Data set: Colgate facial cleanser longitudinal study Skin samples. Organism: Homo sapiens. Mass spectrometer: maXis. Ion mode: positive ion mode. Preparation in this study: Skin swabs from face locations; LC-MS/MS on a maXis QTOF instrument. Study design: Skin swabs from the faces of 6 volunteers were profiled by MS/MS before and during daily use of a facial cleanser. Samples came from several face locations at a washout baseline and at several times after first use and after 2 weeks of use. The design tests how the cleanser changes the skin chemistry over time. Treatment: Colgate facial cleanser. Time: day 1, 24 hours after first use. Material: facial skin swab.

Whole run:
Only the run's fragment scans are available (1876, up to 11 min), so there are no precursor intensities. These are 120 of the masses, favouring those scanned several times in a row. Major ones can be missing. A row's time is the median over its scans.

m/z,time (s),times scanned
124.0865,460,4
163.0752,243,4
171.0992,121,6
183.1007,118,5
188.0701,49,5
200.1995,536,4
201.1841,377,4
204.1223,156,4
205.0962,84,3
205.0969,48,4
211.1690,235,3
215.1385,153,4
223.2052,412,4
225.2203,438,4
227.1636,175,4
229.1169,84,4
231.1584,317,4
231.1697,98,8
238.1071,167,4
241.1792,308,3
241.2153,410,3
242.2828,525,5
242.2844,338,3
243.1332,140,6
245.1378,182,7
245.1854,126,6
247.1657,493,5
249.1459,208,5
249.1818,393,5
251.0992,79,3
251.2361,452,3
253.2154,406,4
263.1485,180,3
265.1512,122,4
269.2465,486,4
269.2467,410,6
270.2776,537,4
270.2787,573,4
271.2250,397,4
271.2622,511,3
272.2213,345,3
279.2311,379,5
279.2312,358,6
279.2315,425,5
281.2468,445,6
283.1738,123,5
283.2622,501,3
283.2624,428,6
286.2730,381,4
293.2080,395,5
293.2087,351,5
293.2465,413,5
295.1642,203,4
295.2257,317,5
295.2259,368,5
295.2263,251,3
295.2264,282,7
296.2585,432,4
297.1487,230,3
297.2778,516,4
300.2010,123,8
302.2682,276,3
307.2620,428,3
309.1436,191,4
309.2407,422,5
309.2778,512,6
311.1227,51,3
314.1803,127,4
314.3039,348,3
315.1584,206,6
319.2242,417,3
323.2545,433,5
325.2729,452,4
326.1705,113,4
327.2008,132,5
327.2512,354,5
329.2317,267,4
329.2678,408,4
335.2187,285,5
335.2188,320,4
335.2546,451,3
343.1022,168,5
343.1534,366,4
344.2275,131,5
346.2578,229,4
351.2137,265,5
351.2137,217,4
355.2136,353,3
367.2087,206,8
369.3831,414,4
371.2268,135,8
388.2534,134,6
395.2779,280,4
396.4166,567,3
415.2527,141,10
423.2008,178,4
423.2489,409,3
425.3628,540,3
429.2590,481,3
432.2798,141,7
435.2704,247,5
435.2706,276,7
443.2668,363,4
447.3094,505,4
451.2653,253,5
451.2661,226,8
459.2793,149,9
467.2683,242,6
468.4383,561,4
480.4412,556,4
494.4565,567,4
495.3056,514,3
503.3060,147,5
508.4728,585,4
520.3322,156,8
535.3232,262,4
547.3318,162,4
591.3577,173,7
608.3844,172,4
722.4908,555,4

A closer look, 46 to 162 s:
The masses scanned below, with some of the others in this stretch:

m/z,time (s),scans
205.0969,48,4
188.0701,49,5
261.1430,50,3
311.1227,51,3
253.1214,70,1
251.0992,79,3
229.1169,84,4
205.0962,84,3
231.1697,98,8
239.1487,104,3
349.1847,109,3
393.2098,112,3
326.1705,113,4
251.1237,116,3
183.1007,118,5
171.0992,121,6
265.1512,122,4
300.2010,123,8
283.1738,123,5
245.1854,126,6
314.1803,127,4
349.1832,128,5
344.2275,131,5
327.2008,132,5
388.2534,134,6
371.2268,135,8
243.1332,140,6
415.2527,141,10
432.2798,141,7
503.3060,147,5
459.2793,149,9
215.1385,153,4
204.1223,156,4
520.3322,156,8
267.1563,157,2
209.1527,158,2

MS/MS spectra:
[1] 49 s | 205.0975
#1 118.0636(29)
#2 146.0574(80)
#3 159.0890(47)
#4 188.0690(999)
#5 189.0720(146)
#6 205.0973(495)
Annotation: [M+H]+, C11H12N2O2, NC(Cc1c[nH]c2ccccc12)C(=O)O, Tryptophan [level 2] The isomer O=C(O)CNCc1c[nH]c2ccccc12 fits about as well.
Peak assignments:
  188.0690: C11H10NO2+ (loss of NH3)
  205.0973: C11H13N2O2+ precursor

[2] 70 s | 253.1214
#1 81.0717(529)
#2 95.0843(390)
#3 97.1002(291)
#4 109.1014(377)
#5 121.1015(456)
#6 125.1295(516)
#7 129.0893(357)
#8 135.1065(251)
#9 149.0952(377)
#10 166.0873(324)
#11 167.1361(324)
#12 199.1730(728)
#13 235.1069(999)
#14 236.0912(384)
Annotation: Tentative composition C17H17O2+. The call may need more than this one scan.

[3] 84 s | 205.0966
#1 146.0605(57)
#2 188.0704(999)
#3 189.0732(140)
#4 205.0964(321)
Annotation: Composition C11H13N2O2+; not identified further. Estimated probability 1.00. Likely class: Indoles and derivatives.
Peak assignments:
  146.0605: C9H8NO+ (loss of C2H5NO)
  188.0704: C11H10NO2+ (loss of NH3)
  205.0964: C11H13N2O2+ precursor

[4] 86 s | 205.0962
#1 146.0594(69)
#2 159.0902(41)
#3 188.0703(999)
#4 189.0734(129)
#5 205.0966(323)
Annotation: Level 2: Tryptophan | C11H12N2O2 | [M+H]+ | NC(Cc1c[nH]c2ccccc12)C(=O)O The spectrum does not separate it from O=C(O)CNCc1c[nH]c2ccccc12.
Peak assignments:
  146.0594: C9H8NO+ (loss of C2H5NO)
  159.0902: C10H11N2+ (loss of CH2O2)
  188.0703: C11H10NO2+ (loss of NH3)
  205.0966: C11H13N2O2+ precursor

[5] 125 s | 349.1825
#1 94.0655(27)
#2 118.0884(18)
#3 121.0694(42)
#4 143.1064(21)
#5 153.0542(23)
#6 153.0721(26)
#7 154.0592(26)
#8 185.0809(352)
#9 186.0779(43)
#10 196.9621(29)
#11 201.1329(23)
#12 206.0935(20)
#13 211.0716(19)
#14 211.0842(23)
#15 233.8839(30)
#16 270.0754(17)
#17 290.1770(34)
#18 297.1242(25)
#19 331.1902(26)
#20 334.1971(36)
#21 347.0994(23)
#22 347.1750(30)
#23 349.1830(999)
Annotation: Likely heptaethylene glycol, OCCOCCOCCOCCOCCOCCOCCO (C14H30O8, [M+Na]+). This ion alone may not settle the call. Estimated probability 0.84.
Peak assignments:
  143.1064: C8H15O2+
  153.0542: C8H9O3+
  185.0809: C9H13O4+
  349.1830: C14H30NaO8+ precursor

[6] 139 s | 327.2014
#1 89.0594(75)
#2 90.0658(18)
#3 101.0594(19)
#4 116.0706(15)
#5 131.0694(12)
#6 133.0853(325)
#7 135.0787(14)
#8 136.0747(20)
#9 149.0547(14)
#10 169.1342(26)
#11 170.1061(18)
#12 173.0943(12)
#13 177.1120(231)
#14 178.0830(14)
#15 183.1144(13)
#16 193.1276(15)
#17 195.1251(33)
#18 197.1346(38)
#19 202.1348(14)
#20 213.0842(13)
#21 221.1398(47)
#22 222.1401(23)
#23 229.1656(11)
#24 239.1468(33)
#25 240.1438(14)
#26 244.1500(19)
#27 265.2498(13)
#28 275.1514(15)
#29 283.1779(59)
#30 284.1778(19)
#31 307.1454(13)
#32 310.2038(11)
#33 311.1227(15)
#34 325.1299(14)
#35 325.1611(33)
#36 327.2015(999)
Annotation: This mass peaks at the same time as that of scan 5, and the two masses fit one molecule, C14H30O8, as [M+Na]+ there and [M+H]+ here. So this ion is probably C14H31O8+.
Peak assignments:
  89.0594: C4H9O2+
  101.0594: C5H9O2+
  133.0853: C6H13O3+ (loss of C8H18O5)
  177.1120: C8H17O4+ (loss of C6H14O4)
  239.1468: C10H23O6+ (loss of C4H8O2)
  327.2015: C14H31O8+ precursor

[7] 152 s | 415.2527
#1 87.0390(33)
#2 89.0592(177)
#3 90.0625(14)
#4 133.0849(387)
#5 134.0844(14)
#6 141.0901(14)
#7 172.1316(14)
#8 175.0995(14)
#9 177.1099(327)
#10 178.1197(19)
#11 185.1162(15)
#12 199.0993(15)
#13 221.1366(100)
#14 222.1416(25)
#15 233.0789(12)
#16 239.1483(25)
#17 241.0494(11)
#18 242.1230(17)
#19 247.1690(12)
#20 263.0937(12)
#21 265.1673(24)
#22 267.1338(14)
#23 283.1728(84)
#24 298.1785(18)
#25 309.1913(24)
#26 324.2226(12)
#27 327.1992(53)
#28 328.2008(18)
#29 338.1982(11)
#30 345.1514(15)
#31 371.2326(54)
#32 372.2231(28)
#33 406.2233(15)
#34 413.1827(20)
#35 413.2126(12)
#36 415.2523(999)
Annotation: Neutral formula C18H38O10 ([M+H]+); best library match Nonaethylene glycol, SMILES OCCOCCOCCOCCOCCOCCOCCOCCOCCO.
Peak assignments:
  89.0592: C4H9O2+ (*CCOCCO)
  133.0849: C6H13O3+ (*CCOCCOCCO)
  221.1366: C10H21O5+ (*CCOCCOCCOCCOCCO)
  239.1483: C10H23O6+ (*OCCOCCOCCOCCOCCO)
  283.1728: C12H27O7+ (*OCCOCCOCCOCCOCCOCCO)
  309.1913: C14H29O7+ (*CCOCCOCCOCCOCCOCCOCCO)
  327.1992: C14H31O8+ (*OCCOCCOCCOCCOCCOCCOCCO)
  415.2523: C18H39O10+ precursor

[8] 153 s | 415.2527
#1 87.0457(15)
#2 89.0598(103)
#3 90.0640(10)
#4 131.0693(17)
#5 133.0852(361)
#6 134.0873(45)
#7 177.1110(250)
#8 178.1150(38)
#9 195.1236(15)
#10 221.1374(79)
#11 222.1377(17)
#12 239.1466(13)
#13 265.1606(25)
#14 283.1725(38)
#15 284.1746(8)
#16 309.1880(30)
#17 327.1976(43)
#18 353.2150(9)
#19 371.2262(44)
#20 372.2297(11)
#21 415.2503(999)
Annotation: C18H38O10, seen as [M+H]+. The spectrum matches Nonaethylene glycol, OCCOCCOCCOCCOCCOCCOCCOCCOCCO (MSI level 2).
Peak assignments:
  89.0598: C4H9O2+ (*CCOCCO)
  131.0693: C6H11O3+
  133.0852: C6H13O3+ (*CCOCCOCCO)
  177.1110: C8H17O4+ (*CCOCCOCCOCCO)
  221.1374: C10H21O5+ (*CCOCCOCCOCCOCCO)
  309.1880: C14H29O7+ (*CCOCCOCCOCCOCCOCCOCCO)
  353.2150: C16H33O8+ (*CCOCCOCCOCCOCCOCCOCCOCCO)
  371.2262: C16H35O9+ (loss of C2H4O)
  415.2503: C18H39O10+ precursor

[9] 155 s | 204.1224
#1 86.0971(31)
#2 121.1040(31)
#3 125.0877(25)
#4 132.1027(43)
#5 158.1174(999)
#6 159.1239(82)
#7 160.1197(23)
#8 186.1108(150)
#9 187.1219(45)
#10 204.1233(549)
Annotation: Composition C9H18NO4+; not identified further. Estimated probability 0.92.
Peak assignments:
  158.1174: C8H16NO2+ (loss of CH2O2)
  186.1108: C9H16NO3+ (loss of H2O)
  204.1233: C9H18NO4+ precursor

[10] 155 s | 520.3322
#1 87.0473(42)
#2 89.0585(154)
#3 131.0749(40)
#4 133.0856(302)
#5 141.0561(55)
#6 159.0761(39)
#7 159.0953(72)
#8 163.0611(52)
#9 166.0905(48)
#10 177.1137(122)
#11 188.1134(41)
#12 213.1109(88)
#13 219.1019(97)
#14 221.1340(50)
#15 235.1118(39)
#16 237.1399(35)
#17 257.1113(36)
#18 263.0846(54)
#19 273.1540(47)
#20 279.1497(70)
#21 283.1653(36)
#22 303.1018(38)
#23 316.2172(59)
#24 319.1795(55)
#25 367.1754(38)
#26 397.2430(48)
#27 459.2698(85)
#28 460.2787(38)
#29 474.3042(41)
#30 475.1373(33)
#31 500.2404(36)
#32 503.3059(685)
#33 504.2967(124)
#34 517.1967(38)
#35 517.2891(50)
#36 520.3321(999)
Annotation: Likely undecaethylene glycol, OCCOCCOCCOCCOCCOCCOCCOCCOCCOCCOCCO (C22H46O12, [M+NH4]+). Estimated probability 0.83.
Peak assignments:
  89.0585: C4H9O2+ (*CCOCCO)
  133.0856: C6H13O3+ (*CCOCCOCCO)
  177.1137: C11H15NO+•
  213.1109: C11H17O4+
  219.1019: C13H15O3+
  235.1118: C17H15O+
  503.3059: C22H47O12+ (loss of NH3)
  520.3321: C22H50NO12+ precursor
Ranked candidates for C22H46O12 [M+NH4]+:
  undecaethylene glycol, OCCOCCOCCOCCOCCOCCOCCOCCOCCOCCOCCO (0.83)
  something else (0.17)

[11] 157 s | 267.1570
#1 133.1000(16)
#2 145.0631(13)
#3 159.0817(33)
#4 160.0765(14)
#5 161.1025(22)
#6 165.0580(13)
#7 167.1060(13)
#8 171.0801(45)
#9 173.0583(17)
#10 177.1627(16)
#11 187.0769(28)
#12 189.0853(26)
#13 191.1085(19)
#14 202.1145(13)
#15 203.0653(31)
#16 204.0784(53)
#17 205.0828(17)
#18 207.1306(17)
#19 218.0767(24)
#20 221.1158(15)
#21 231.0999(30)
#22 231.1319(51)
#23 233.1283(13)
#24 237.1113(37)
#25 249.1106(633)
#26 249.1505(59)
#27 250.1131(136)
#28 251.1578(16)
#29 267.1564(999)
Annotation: Tentative composition C15H23O4+. This scan alone may not settle the call.

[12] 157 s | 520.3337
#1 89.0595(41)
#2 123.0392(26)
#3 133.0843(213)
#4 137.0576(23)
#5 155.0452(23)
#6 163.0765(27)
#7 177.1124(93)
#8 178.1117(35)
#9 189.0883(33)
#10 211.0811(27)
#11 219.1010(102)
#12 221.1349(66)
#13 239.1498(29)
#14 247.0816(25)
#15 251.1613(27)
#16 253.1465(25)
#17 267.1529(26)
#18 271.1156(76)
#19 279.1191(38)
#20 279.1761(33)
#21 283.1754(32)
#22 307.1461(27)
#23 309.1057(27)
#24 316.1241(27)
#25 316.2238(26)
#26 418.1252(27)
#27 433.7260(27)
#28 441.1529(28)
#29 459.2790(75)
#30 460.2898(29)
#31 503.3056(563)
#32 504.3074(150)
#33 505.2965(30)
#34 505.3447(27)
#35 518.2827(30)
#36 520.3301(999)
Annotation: Likely undecaethylene glycol, OCCOCCOCCOCCOCCOCCOCCOCCOCCOCCOCCO (C22H46O12, [M+NH4]+). This scan alone may not settle the call. Estimated probability 0.77.
Peak assignments:
  89.0595: C4H9O2+ (*CCOCCO)
  177.1124: C8H17O4+ (*CCOCCOCCOCCO)
  211.0811: C7H15O7+
  219.1010: C13H15O3+
  247.0816: C10H15O7+
  271.1156: C13H19O6+
  283.1754: C12H27O7+ (*OCCOCCOCCOCCOCCOCCO)
  459.2790: C20H43O11+ (*OCCOCCOCCOCCOCCOCCOCCOCCOCCOCCO)
  503.3056: C22H47O12+ (loss of NH3)
  520.3301: C22H50NO12+ precursor
Ranked candidates for C22H46O12 [M+NH4]+:
  undecaethylene glycol, OCCOCCOCCOCCOCCOCCOCCOCCOCCOCCOCCO (0.77)
  something else (0.23)

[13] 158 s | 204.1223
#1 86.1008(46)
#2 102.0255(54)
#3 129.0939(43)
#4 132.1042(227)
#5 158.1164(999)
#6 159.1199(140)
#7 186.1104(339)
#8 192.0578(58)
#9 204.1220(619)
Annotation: Composition C9H18NO4+; not identified further. This scan alone may not settle the call. Estimated probability 0.98.
Peak assignments:
  158.1164: C8H16NO2+ (loss of CH2O2)
  204.1220: C9H18NO4+ precursor

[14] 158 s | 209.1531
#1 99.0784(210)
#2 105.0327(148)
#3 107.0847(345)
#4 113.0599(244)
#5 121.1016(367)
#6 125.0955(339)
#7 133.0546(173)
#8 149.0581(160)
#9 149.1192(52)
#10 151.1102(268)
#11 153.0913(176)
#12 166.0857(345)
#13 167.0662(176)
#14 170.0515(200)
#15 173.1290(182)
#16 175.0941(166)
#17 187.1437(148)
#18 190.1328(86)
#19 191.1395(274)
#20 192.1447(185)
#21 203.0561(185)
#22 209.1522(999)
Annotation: C13H21O2+; most likely C13H20O2 as [M+H]+. No structure assigned.

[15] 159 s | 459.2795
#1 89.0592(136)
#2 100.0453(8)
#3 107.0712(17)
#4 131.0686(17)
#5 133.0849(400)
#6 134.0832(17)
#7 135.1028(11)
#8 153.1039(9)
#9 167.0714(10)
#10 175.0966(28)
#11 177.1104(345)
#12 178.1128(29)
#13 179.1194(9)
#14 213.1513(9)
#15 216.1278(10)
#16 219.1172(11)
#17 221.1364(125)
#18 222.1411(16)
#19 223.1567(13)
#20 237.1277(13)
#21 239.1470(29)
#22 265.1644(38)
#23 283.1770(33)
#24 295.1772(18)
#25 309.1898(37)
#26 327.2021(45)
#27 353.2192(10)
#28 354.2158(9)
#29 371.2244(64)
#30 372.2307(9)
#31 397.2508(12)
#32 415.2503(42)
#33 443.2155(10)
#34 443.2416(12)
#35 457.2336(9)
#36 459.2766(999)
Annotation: decaethylene glycol, C20H42O11, [M+H]+, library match (level 2). SMILES OCCOCCOCCOCCOCCOCCOCCOCCOCCOCCO.
Peak assignments:
  89.0592: C4H9O2+ (*CCOCCO)
  133.0849: C6H13O3+ (*CCOCCOCCO)
  175.0966: C8H15O4+
  219.1172: C17H15+
  221.1364: C10H21O5+ (*CCOCCOCCOCCOCCO)
  239.1470: C10H23O6+ (*OCCOCCOCCOCCOCCO)
  265.1644: C12H25O6+ (*CCOCCOCCOCCOCCOCCO)
  309.1898: C14H29O7+ (*CCOCCOCCOCCOCCOCCOCCO)
  371.2244: C16H35O9+ (*OCCOCCOCCOCCOCCOCCOCCOCCO)
  415.2503: C18H39O10+ (loss of C2H4O)
  459.2766: C20H43O11+ precursor

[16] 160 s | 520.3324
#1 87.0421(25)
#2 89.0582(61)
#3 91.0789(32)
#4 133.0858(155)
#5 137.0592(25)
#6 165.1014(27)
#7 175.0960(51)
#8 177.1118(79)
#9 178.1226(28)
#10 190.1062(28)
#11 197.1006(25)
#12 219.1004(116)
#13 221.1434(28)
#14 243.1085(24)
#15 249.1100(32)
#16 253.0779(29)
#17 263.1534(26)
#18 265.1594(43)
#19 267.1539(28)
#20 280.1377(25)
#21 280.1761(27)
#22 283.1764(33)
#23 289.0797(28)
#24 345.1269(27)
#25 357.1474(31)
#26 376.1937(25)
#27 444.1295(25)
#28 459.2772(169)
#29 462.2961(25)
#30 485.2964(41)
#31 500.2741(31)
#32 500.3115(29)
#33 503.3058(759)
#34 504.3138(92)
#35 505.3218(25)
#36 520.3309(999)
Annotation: Likely undecaethylene glycol, OCCOCCOCCOCCOCCOCCOCCOCCOCCOCCOCCO (C22H46O12, [M+NH4]+). This scan alone may not settle the call. Estimated probability 0.86.
Peak assignments:
  133.0858: C6H13O3+ (*CCOCCOCCO)
  175.0960: C8H15O4+
  177.1118: C8H17O4+ (*CCOCCOCCOCCO)
  219.1004: C13H15O3+
  249.1100: C14H17O4+
  459.2772: C20H43O11+ (*OCCOCCOCCOCCOCCOCCOCCOCCOCCOCCO)
  485.2964: C22H45O11+ (loss of H2O + NH3)
  503.3058: C22H47O12+ (loss of NH3)
  520.3309: C22H50NO12+ precursor
Ranked candidates for C22H46O12 [M+NH4]+:
  undecaethylene glycol, OCCOCCOCCOCCOCCOCCOCCOCCOCCOCCOCCO (0.86)
  something else (0.14)

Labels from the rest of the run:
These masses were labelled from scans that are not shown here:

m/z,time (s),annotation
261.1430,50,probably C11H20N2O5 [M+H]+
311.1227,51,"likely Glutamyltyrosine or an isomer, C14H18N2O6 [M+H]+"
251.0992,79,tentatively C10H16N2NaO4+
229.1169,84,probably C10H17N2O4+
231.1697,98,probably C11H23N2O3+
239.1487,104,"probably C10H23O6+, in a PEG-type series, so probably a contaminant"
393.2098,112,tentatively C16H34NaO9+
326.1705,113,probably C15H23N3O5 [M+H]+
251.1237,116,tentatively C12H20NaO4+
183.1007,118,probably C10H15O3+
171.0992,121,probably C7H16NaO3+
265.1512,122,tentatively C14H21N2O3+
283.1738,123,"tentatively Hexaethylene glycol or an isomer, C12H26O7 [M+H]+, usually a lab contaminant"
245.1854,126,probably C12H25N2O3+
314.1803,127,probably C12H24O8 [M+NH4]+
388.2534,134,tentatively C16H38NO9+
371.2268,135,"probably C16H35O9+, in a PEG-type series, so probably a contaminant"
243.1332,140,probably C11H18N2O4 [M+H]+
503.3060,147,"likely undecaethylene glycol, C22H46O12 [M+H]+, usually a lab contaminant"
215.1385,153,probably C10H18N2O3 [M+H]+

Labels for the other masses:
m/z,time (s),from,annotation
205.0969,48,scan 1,"putatively Tryptophan or an isomer, C11H12N2O2 [M+H]+"
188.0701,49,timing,probably [M+H-NH3]+ of the molecule that gives 205.0969 (putatively Tryptophan or an isomer)
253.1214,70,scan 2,tentatively C17H17O2+
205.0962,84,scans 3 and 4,"putatively Tryptophan or an isomer, C11H12N2O2 [M+H]+"
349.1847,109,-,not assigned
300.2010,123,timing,"probably [M+NH4]+ of the molecule that gives 283.1738 (tentatively Hexaethylene glycol or an isomer), usually a lab contaminant"
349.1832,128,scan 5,"likely heptaethylene glycol, C14H30O8 [M+Na]+, usually a lab contaminant"
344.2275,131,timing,"probably [M+NH4]+ of the molecule that gives 349.1832 (likely heptaethylene glycol), usually a lab contaminant"
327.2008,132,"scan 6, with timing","probably [M+H]+ of the molecule that gives 349.1832 (likely heptaethylene glycol), usually a lab contaminant"
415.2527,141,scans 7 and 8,"putatively Nonaethylene glycol, C18H38O10 [M+H]+, usually a lab contaminant"
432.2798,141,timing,"probably [M+NH4]+ of the molecule that gives 415.2527 (putatively Nonaethylene glycol), usually a lab contaminant"
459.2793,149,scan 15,"putatively decaethylene glycol, C20H42O11 [M+H]+, usually a lab contaminant"
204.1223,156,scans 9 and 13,C9H18NO4+
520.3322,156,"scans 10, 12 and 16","likely undecaethylene glycol, C22H46O12 [M+NH4]+, usually a lab contaminant"
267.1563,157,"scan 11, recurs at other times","tentatively C15H23O4+ (perhaps background, or a peak's tail)"
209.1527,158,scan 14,probably C13H20O2 [M+H]+

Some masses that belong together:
- At 48 s, 2 masses probably come from one molecule, putatively Tryptophan or an isomer (C11H12N2O2): 205.0969 [M+H]+ and 188.0701 [M+H-NH3]+.
- At 123 s, 2 masses probably come from one molecule, tentatively Hexaethylene glycol or an isomer (C12H26O7), usually a lab contaminant: 283.1738 [M+H]+ and 300.2010 [M+NH4]+.
- At 128 s, 3 masses probably come from one molecule, likely heptaethylene glycol (C14H30O8), usually a lab contaminant: 349.1832 [M+Na]+, 327.2008 [M+H]+ and 344.2275 [M+NH4]+.
- At 141 s, 2 masses probably come from one molecule, putatively Nonaethylene glycol (C18H38O10), usually a lab contaminant: 415.2527 [M+H]+ and 432.2798 [M+NH4]+.